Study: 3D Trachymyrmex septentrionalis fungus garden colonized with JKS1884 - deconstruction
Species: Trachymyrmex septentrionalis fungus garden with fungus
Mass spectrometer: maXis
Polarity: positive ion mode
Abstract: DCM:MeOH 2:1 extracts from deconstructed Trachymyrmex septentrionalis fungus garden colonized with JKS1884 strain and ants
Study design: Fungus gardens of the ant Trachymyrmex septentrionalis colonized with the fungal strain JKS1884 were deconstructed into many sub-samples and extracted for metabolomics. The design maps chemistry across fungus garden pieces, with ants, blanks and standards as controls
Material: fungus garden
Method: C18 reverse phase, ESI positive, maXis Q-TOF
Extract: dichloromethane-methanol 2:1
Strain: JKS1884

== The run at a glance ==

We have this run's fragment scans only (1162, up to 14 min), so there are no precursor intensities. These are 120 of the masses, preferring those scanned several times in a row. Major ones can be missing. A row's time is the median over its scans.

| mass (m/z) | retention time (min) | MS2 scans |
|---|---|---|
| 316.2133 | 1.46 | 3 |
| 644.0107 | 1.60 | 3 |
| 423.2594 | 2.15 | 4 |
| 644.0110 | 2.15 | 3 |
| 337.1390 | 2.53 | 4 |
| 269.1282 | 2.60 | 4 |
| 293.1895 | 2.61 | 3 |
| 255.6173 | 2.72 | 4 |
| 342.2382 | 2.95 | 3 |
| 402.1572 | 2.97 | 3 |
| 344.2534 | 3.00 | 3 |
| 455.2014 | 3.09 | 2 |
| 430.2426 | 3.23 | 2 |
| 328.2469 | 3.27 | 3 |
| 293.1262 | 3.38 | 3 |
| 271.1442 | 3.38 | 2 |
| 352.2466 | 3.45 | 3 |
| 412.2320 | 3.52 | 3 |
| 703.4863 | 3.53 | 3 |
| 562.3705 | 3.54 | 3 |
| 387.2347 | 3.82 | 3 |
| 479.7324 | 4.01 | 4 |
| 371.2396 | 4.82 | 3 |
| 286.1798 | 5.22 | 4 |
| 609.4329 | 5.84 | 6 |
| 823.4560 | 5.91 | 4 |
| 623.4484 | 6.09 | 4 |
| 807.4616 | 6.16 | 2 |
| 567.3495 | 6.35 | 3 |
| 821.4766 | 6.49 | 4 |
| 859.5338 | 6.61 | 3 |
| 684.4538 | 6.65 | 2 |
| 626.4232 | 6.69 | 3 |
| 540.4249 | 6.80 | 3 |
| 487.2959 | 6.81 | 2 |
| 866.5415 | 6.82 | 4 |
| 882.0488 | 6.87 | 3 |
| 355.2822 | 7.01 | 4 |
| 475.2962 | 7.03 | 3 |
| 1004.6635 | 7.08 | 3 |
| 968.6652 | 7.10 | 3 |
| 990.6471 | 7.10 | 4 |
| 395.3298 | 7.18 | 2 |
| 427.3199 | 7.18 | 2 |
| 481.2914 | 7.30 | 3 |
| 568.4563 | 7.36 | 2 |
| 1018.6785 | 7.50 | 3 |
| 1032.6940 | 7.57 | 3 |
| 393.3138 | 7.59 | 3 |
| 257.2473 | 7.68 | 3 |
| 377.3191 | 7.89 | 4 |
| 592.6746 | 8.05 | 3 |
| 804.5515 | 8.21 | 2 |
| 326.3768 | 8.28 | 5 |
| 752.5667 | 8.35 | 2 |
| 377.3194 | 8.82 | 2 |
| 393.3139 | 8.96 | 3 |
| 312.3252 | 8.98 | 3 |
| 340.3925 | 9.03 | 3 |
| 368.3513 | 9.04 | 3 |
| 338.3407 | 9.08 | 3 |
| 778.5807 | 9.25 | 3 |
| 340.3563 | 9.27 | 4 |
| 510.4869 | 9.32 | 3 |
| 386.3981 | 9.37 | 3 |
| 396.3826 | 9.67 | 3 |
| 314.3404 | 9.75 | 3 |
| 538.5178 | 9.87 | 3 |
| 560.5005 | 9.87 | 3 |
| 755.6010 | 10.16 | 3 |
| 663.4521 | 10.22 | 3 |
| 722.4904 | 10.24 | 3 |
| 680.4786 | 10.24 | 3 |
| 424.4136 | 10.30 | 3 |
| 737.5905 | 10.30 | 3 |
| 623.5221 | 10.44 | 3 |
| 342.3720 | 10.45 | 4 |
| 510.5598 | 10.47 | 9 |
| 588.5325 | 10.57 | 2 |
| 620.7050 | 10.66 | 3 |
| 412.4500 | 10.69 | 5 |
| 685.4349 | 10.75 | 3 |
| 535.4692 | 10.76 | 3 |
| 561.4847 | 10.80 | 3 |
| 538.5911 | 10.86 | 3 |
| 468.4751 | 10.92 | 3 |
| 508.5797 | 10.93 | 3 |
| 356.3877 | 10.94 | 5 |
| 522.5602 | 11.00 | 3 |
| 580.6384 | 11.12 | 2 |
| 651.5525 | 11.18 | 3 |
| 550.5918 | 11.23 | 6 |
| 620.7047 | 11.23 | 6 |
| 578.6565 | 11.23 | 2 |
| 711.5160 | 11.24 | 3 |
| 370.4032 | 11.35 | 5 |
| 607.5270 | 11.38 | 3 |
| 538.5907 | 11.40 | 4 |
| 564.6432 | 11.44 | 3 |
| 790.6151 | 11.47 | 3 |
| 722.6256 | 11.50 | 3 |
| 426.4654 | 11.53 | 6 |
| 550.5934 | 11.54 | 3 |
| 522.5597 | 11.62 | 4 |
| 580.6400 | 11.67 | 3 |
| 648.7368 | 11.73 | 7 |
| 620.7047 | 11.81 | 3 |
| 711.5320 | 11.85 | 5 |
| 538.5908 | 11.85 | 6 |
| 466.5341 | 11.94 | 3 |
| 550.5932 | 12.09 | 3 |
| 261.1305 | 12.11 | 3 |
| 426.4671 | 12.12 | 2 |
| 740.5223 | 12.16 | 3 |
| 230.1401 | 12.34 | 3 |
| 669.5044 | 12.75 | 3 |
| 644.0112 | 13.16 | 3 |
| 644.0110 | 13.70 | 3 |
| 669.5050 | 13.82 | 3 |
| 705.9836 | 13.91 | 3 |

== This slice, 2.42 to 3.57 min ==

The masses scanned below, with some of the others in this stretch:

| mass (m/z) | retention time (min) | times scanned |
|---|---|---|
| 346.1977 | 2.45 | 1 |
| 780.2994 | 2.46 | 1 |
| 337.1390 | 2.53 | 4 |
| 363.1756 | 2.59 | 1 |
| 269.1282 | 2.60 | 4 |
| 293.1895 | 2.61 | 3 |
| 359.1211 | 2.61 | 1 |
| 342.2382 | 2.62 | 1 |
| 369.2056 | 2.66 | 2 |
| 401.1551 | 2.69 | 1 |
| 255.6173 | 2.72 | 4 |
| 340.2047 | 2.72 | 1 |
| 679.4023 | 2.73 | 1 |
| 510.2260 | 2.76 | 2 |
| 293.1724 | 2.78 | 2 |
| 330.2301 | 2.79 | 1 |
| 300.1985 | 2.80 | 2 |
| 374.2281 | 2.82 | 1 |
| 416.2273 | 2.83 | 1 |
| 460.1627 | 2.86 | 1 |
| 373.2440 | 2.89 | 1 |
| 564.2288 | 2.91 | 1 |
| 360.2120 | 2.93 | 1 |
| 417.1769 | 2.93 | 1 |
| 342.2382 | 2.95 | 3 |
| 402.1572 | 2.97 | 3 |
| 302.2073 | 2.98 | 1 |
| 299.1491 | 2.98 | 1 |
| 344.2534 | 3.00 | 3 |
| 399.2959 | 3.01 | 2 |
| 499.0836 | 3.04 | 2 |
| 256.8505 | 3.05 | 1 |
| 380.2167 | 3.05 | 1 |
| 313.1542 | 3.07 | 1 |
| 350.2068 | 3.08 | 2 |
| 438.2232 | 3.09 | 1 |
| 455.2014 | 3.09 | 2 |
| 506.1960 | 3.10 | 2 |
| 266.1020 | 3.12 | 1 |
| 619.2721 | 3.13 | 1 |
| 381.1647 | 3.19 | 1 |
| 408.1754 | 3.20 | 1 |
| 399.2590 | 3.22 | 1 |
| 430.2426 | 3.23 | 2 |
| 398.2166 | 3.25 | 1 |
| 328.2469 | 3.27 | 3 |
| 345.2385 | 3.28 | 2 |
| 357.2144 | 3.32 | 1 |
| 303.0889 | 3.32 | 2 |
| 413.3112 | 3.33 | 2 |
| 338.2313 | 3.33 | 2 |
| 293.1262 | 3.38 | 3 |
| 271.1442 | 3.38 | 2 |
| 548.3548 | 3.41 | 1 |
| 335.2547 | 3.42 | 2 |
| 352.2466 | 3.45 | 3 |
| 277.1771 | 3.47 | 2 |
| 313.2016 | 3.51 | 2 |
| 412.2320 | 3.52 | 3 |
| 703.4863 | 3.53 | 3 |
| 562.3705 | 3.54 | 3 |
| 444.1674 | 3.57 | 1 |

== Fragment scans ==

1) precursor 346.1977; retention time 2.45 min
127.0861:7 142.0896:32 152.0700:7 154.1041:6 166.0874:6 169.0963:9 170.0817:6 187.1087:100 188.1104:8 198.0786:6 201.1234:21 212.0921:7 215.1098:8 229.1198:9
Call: Tentative composition C15H28N3O6+. This spectrum alone may not be enough to confirm it.
Peak formulas, by exact mass:
m/z 212.0921 C10H14NO4+ (C5H14N2O2 lost)
m/z 201.1234 C9H17N2O3+ (C6H11NO3 lost)
m/z 187.1087 C8H15N2O3+ (C7H13NO3 lost)
m/z 170.0817 C8H12NO3+ (C7H16N2O3 lost)
m/z 169.0963 C8H13N2O2+ (C7H15NO4 lost)
m/z 152.0700 C8H10NO2+ (C7H18N2O4 lost)
m/z 127.0861 C6H11N2O+

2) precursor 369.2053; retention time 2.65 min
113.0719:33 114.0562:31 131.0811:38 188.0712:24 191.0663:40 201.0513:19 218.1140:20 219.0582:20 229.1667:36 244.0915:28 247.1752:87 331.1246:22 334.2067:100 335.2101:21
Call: Low-mass fragments fit 131.0811 C5H11N2O2+. Formula: undetermined. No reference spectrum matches.

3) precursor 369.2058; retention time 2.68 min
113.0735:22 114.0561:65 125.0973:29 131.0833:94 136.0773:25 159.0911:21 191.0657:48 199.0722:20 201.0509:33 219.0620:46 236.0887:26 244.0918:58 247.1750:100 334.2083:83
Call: Low-mass fragments fit 159.0911 C10H11N2+. Commonly read as 159.0911 (tryptophan immonium), though other structures fit. Formula: undetermined. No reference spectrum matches.

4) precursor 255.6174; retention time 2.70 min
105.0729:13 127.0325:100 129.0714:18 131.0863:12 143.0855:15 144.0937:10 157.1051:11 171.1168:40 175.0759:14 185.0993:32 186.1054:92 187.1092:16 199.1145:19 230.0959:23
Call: Formula: undetermined. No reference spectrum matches.

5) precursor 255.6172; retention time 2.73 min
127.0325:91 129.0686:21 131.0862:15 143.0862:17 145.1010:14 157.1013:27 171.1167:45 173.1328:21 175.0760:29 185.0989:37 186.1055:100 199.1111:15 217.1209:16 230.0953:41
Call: Formula: undetermined. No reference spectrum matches.

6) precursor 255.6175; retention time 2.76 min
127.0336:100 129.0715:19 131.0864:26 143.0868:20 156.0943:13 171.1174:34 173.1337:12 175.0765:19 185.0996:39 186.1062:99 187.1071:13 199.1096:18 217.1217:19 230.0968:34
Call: Formula: undetermined. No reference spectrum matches.

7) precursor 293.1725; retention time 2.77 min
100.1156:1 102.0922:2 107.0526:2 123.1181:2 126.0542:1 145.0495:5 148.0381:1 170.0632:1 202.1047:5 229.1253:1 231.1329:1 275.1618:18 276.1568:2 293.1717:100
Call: The ion is C15H26NaO4+. This scan alone may not settle the call.
Peak formulas, by exact mass:
m/z 293.1717 precursor
m/z 275.1618 C15H24NaO3+ (H2O lost)
m/z 145.0495 C6H9O4+ (C9H17Na lost)

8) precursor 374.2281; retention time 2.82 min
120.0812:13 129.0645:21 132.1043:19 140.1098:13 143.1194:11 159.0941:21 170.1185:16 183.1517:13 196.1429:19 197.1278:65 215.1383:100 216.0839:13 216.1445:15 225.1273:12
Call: Tentative composition C17H32N3O6+.
Possible structures for C17H31N3O6 [M+H]+ (probability):
CC(C)CC(NC(=O)C(CC(C)C)N(C)C(=O)C(N)CC(=O)O)C(=O)O (0.05)
CCC(C)C(CC(=O)C(N)C(N)C(=O)NC(C(=O)O)C(C)CC)C(=O)O (0.04)
Glu-Ile-Leu, CCC(C)C(NC(=O)C(N)CCC(=O)O)C(=O)NC(CC(C)C)C(=O)O (0.04)
Ile-Glu-Ile, CCC(C)C(N)C(=O)NC(CCC(=O)O)C(=O)NC(C(=O)O)C(C)CC (0.03)
other (0.84)
Peak formulas, by exact mass:
m/z 225.1273 C16H17O+
m/z 215.1383 C10H19N2O3+ (C7H13NO3 lost)
m/z 197.1278 C10H17N2O2+ (C7H15NO4 lost)
m/z 170.1185 C9H16NO2+
m/z 120.0812 C8H10N+

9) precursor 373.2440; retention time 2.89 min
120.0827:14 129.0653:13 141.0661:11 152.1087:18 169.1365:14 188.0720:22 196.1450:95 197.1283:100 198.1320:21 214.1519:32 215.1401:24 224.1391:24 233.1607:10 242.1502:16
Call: Ion C17H33N4O5+, likely [M+H]+ of C17H32N4O5; structure open.
Peak formulas, by exact mass:
m/z 242.1502 C11H20N3O3+ (C6H13NO2 lost)
m/z 233.1607 C9H21N4O3+ (C8H12O2 lost)
m/z 224.1391 C11H18N3O2+ (C6H15NO3 lost)
m/z 215.1401 C10H19N2O3+ (C7H14N2O2 lost)
m/z 197.1283 C10H17N2O2+ (C7H16N2O3 lost)
m/z 196.1450 C10H18N3O+ (C7H15NO4 lost)
m/z 141.0661 C6H9N2O2+
m/z 129.0653 C5H9N2O2+

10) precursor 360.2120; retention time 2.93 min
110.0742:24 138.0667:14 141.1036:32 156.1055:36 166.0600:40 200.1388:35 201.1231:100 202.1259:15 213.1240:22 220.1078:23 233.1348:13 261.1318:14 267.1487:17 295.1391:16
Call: Tentative composition C16H30N3O6+.
Peak formulas, by exact mass:
m/z 213.1240 C10H17N2O3+ (C6H13NO3 lost)
m/z 201.1231 C9H17N2O3+ (C7H13NO3 lost)
m/z 200.1388 C9H18N3O2+ (C7H12O4 lost)
m/z 138.0667 C6H8N3O+

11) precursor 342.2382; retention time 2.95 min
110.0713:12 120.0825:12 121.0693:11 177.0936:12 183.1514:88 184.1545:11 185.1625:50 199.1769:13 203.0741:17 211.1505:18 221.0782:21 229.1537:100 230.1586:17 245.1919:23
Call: Ion C17H32N3O4+, likely [M+H]+ of C17H31N3O4; structure open. Some main peaks are unassigned, so the spectrum may be mixed.

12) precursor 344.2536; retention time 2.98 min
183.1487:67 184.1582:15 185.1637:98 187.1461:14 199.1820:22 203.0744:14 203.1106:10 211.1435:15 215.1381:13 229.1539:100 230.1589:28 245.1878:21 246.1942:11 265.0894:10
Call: Ion C17H34N3O4+, likely [M+H]+ of C17H33N3O4; structure open. This scan alone may not settle the call.
Possible structures for C17H33N3O4 [M+H]+ (probability):
Val-Ile-Ile, CCC(C)C(NC(=O)C(NC(=O)C(N)C(C)C)C(C)CC)C(=O)O (0.16)
Val-Leu-Ile, CCC(C)C(NC(=O)C(CC(C)C)NC(=O)C(N)C(C)C)C(=O)O (0.10)
Val-Ile-Leu, CCC(C)C(NC(=O)C(N)C(C)C)C(=O)NC(CC(C)C)C(=O)O (0.03)
other (0.71)
Peak formulas, by exact mass:
m/z 245.1878 C15H23N3+•
m/z 229.1539 C11H21N2O3+ (C6H13NO lost)
m/z 215.1381 C10H19N2O3+ (C7H15NO lost)
m/z 211.1435 C11H19N2O2+ (C6H15NO2 lost)
m/z 183.1487 C10H19N2O+ (C7H15NO3 lost)

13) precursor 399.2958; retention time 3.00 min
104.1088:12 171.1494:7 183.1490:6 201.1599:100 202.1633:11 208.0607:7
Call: Low-mass fragments fit 171.1494 C9H19N2O+. Candidate ion formulas, none certain: C20H39N4O4+ 0.19. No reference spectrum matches.

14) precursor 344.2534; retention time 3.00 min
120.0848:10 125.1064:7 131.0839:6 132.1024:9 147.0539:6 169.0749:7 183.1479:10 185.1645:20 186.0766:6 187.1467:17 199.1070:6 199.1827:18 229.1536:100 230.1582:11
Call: Ion C17H34N3O4+, likely [M+H]+ of C17H33N3O4; structure open. This scan alone may not settle the call.
Possible structures for C17H33N3O4 [M+H]+ (probability):
Val-Ile-Ile, CCC(C)C(NC(=O)C(NC(=O)C(N)C(C)C)C(C)CC)C(=O)O (0.16)
Val-Leu-Ile, CCC(C)C(NC(=O)C(CC(C)C)NC(=O)C(N)C(C)C)C(=O)O (0.10)
Val-Ile-Leu, CCC(C)C(NC(=O)C(N)C(C)C)C(=O)NC(CC(C)C)C(=O)O (0.03)
other (0.71)
Peak formulas, by exact mass:
m/z 229.1536 C11H21N2O3+ (C6H13NO lost)
m/z 199.1070 C9H15N2O3+ (C8H19NO lost)
m/z 186.0766 C8H12NO4+ (C9H22N2 lost)
m/z 185.1645 C10H21N2O+ (C7H13NO3 lost)
m/z 132.1024 C6H14NO2+
m/z 125.1064 C7H13N2+

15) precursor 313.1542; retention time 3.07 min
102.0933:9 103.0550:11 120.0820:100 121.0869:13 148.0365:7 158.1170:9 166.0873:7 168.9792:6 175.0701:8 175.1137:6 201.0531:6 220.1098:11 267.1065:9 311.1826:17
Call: Ion C18H21N2O3+, likely [M+H]+ of C18H20N2O3; structure open.

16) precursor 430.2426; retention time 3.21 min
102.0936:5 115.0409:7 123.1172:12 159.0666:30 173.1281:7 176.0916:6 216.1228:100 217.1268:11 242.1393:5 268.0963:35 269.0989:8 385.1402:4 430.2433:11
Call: Tentatively COC(=O)CCC(=O)OCCN1C(C)(C)CC(OC(=O)CCC(=O)OC)CC1(C)C (C21H35NO8, [M+H]+).
Possible structures for C21H35NO8 [M+H]+ (probability):
COC(=O)CCC(=O)OCCN1C(C)(C)CC(OC(=O)CCC(=O)OC)CC1(C)C (0.66)
other (0.34)
Peak formulas, by exact mass:
m/z 430.2433 precursor
m/z 242.1393 C12H20NO4+ (C9H16O4 lost)
m/z 216.1228 C10H18NO4+
m/z 176.0916 C7H14NO4+
m/z 123.1172 C9H15+

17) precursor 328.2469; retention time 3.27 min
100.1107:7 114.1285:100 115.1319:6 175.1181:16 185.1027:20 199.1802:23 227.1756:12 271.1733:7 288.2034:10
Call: Tentative composition C18H34NO4+. This scan alone may not settle the call.
Peak formulas, by exact mass:
m/z 114.1285 C7H16N+

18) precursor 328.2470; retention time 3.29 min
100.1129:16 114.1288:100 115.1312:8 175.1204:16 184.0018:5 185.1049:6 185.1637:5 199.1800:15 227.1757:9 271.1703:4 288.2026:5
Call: Tentative composition C18H34NO4+. This scan alone may not settle the call.

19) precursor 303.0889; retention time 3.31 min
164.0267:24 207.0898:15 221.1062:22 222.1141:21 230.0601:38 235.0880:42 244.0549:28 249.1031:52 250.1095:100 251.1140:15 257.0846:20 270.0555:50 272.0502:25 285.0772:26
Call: Losses from the precursor: CH2O2 to 257.0846. Candidate ion formulas, none certain: C16H16ClN2O2+ 0.94. Top candidate: [M+H]+ of C16H15ClN2O2. Under C16H16ClN2O2+: assigned ions: 257.0846 C15H14ClN2+, 249.1031 C16H13N2O+, 235.0880 C14H16ClO+, 221.1062 C15H13N2+, 164.0267 C9H7ClN+. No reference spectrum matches.

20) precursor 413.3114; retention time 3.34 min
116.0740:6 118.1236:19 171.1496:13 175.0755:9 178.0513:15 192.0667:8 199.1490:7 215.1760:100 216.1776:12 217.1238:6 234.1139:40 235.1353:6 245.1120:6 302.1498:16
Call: Tentative composition C21H41N4O4+.
Possible structures for C21H40N4O4 [M+H]+ (probability):
CC(C)CC(CO)NC(=O)C1CCCN1C(=O)C(C)(C)NC(=O)C(N)CC(C)C (0.14)
other (0.86)
Peak formulas, by exact mass:
m/z 215.1760 C11H23N2O2+ (C10H18N2O2 lost)
m/z 199.1490 C15H19+
m/z 175.0755 C11H11O2+
m/z 171.1496 C9H19N2O+
m/z 118.1236 C6H16NO+

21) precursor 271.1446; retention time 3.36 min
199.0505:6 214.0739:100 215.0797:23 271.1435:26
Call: [M+H]+ of Quinolactacin A (C16H18N2O2); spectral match. CCC(C)C1NC(=O)c2c1n(C)c1ccccc1c2=O. Class: Organoheterocyclic compounds > Quinolines and derivatives.
Peak formulas, by exact mass:
m/z 271.1435 precursor
m/z 214.0739 C12H10N2O2+•
m/z 199.0505 C11H7N2O2+ (C5H12 lost)

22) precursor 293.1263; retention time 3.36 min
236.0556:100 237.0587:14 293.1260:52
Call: Elutes with scan 21, and together they fit one molecule, C16H18N2O2, as [M+H]+ there and [M+Na]+ here. Likely Quinolactacin A, CCC(C)C1N=C(O)c2c1n(C)c1ccccc1c2=O (C16H18N2O2, [M+Na]+).
Possible structures for C16H18N2O2 [M+Na]+ (probability):
Quinolactacin A, CCC(C)C1N=C(O)c2c1n(C)c1ccccc1c2=O (0.74)
Quinolactacin E, CC(C)CC1NC(=O)c2c1n(C)c1ccccc1c2=O (0.04)
other (0.22)
Peak formulas, by exact mass:
m/z 293.1260 precursor
m/z 236.0556 C12H9N2NaO2+•

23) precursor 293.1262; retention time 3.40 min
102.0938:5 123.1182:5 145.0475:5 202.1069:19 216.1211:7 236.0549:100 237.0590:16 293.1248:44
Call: Comes out with scan 21, and the two masses fit one molecule, C16H18N2O2, as [M+H]+ there and [M+Na]+ here. Likely Quinolactacin A, CCC(C)C1N=C(O)c2c1n(C)c1ccccc1c2=O (C16H18N2O2, [M+Na]+). This scan alone may not settle the call.
Possible structures for C16H18N2O2 [M+Na]+ (probability):
Quinolactacin A, CCC(C)C1N=C(O)c2c1n(C)c1ccccc1c2=O (0.76)
other (0.24)
Peak formulas, by exact mass:
m/z 293.1248 precursor
m/z 236.0549 C12H9N2NaO2+•
m/z 202.1069 C10H15N2NaO+•

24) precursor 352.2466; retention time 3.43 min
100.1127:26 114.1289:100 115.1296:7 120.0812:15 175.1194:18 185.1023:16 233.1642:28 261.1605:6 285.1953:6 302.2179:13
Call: Tentative composition C20H34NO4+. This scan alone may not settle the call.

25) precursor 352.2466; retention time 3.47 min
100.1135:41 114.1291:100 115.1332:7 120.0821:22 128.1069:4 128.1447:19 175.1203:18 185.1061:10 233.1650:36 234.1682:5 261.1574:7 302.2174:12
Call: Tentative composition C20H34NO4+. This scan alone may not settle the call.

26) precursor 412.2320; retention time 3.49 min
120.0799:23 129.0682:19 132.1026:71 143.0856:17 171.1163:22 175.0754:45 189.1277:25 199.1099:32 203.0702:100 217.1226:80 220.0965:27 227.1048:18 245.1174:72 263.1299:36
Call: The ion is C21H34NO7+. This scan alone may not settle the call.
Peak formulas, by exact mass:
m/z 263.1299 C18H17NO+•
m/z 220.0965 C12H14NO3+ (C9H20O4 lost)
m/z 217.1226 C14H17O2+ (C7H17NO5 lost)
m/z 203.0702 C12H11O3+
m/z 189.1277 C13H17O+
m/z 175.0754 C11H11O2+
m/z 171.1163 C13H15+
m/z 143.0856 C11H11+

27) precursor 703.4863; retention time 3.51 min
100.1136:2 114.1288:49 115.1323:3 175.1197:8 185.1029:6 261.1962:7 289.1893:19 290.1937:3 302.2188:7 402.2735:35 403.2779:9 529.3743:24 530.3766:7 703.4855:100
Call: Tentative composition C36H63N8O6+.
Possible structures for C36H62N8O6 [M+H]+ (probability):
CCC(C)C(C(=O)NC(CCCN=C(N)N)C(=O)O)N(C)C(=O)C(CC(C)C)NC(=O)C(Cc1ccccc1)NC(=O)C(CC(C)C)N(C)C (0.17)
other (0.83)
Peak formulas, by exact mass:
m/z 703.4855 precursor
m/z 529.3743 C30H49N4O4+ (C6H14N4O2 lost)
m/z 302.2188 C13H28N5O3+
m/z 289.1893 C13H21N8+
m/z 261.1962 C16H25N2O+
m/z 185.1029 C7H13N4O2+
m/z 175.1197 C6H15N4O2+

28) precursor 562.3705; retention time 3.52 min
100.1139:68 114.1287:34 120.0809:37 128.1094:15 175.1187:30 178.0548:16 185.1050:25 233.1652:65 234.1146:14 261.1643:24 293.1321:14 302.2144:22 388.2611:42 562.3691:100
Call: Low-mass fragments fit 120.0809 C8H10N+. Commonly read as 120.0809 (phenylalanine immonium), though other structures fit. Formula: undetermined. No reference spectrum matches.

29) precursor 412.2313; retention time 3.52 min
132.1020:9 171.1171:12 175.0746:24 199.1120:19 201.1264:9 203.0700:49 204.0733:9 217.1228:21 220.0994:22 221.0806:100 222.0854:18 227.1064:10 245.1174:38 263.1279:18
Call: The ion is C21H34NO7+.
Peak formulas, by exact mass:
m/z 263.1279 C15H19O4+ (C6H15NO3 lost)
m/z 221.0806 C12H13O4+ (C9H21NO3 lost)
m/z 217.1228 C14H17O2+ (C7H17NO5 lost)
m/z 203.0700 C12H11O3+
m/z 201.1264 C14H17O+
m/z 199.1120 C14H15O+
m/z 175.0746 C11H11O2+
m/z 171.1171 C13H15+

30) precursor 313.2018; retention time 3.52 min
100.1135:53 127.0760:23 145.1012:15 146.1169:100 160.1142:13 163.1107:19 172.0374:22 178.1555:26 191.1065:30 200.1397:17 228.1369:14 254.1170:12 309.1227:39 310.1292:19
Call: Low-mass fragments fit 127.0760 C7H11O2+. Formula: undetermined. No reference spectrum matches.

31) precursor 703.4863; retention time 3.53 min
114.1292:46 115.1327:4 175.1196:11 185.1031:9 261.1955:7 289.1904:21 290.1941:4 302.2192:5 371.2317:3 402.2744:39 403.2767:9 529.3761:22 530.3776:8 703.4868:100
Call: Tentative composition C36H63N8O6+.
Possible structures for C36H62N8O6 [M+H]+ (probability):
CCC(C)C(C(=O)NC(CCCN=C(N)N)C(=O)O)N(C)C(=O)C(CC(C)C)NC(=O)C(Cc1ccccc1)NC(=O)C(CC(C)C)N(C)C (0.17)
other (0.83)
Peak formulas, by exact mass:
m/z 703.4868 precursor
m/z 402.2744 C23H36N3O3+
m/z 302.2192 C13H28N5O3+
m/z 289.1904 C17H25N2O2+
m/z 261.1955 C16H25N2O+
m/z 185.1031 C7H13N4O2+
m/z 175.1196 C6H15N4O2+

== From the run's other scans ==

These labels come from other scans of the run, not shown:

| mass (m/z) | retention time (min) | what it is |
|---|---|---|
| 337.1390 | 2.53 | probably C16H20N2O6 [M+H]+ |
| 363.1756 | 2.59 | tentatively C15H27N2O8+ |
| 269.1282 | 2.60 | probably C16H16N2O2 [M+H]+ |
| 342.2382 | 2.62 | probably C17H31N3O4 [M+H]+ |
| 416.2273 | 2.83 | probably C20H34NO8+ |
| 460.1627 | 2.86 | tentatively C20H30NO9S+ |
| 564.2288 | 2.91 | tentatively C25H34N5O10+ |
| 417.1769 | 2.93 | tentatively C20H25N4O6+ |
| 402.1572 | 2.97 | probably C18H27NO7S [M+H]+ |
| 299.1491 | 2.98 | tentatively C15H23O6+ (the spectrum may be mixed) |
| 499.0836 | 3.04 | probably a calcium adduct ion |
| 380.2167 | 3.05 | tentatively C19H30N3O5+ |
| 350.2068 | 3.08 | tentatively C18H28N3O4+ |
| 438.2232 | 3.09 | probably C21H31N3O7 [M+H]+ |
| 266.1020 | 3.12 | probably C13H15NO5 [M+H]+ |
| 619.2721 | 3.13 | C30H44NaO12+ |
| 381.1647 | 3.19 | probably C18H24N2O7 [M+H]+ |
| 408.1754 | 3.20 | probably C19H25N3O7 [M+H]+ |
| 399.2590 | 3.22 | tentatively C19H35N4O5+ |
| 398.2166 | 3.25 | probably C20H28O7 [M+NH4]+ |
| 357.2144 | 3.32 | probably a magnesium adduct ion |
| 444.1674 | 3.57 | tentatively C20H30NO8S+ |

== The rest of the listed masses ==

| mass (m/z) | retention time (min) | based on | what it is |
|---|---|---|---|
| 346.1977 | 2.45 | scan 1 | tentatively C15H28N3O6+ |
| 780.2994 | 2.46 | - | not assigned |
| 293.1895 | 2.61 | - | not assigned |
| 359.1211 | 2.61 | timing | probably [M+Na]+ of the molecule that gives 337.1390 (C16H20N2O6) |
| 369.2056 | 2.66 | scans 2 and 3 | not assigned |
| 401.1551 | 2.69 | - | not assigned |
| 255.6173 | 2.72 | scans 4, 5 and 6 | not assigned |
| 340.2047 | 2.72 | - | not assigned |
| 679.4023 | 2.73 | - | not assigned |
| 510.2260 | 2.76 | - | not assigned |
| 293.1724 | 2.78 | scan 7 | probably C15H26NaO4+ |
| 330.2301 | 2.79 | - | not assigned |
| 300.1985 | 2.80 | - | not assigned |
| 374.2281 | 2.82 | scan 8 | tentatively C17H32N3O6+ |
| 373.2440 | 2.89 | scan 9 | probably C17H32N4O5 [M+H]+ |
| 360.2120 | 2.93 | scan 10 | tentatively C16H30N3O6+ |
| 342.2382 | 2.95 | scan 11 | probably C17H31N3O4 [M+H]+ (the spectrum may be mixed) |
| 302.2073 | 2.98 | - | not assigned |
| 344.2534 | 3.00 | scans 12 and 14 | probably C17H33N3O4 [M+H]+ |
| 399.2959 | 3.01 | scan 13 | not assigned |
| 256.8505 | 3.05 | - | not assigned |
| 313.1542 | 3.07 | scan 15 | probably C18H20N2O3 [M+H]+ |
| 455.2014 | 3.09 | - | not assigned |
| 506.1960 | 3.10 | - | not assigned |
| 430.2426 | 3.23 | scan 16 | tentatively COC(=O)CCC(=O)OCCN1C(C)(C)CC(OC(=O)CCC(=O)OC)CC1(C)C, C21H35NO8 [M+H]+, usually a lab contaminant |
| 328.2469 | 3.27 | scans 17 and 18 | tentatively C18H34NO4+ |
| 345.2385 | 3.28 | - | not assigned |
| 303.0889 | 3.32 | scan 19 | not assigned |
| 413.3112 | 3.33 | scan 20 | tentatively C21H41N4O4+ |
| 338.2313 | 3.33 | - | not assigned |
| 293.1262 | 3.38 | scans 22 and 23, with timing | probably [M+Na]+ of the molecule that gives 271.1442 (putatively Quinolactacin A) |
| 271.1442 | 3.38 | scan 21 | putatively Quinolactacin A, C16H18N2O2 [M+H]+ |
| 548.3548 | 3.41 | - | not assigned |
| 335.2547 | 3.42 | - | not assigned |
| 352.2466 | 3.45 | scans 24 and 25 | tentatively C20H34NO4+ |
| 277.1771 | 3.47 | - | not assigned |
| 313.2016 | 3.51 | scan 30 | not assigned |
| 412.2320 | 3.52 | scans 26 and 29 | probably C21H34NO7+ |
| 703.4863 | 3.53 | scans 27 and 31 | tentatively C36H63N8O6+ |
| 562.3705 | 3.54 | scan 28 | not assigned |

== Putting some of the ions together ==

- At 2.53 min, 2 masses probably come from one molecule, C16H20N2O6: 337.1390 [M+H]+ and 359.1211 [M+Na]+.
- At 3.38 min, 2 masses probably come from one molecule, putatively Quinolactacin A (C16H18N2O2): 271.1442 [M+H]+ and 293.1262 [M+Na]+.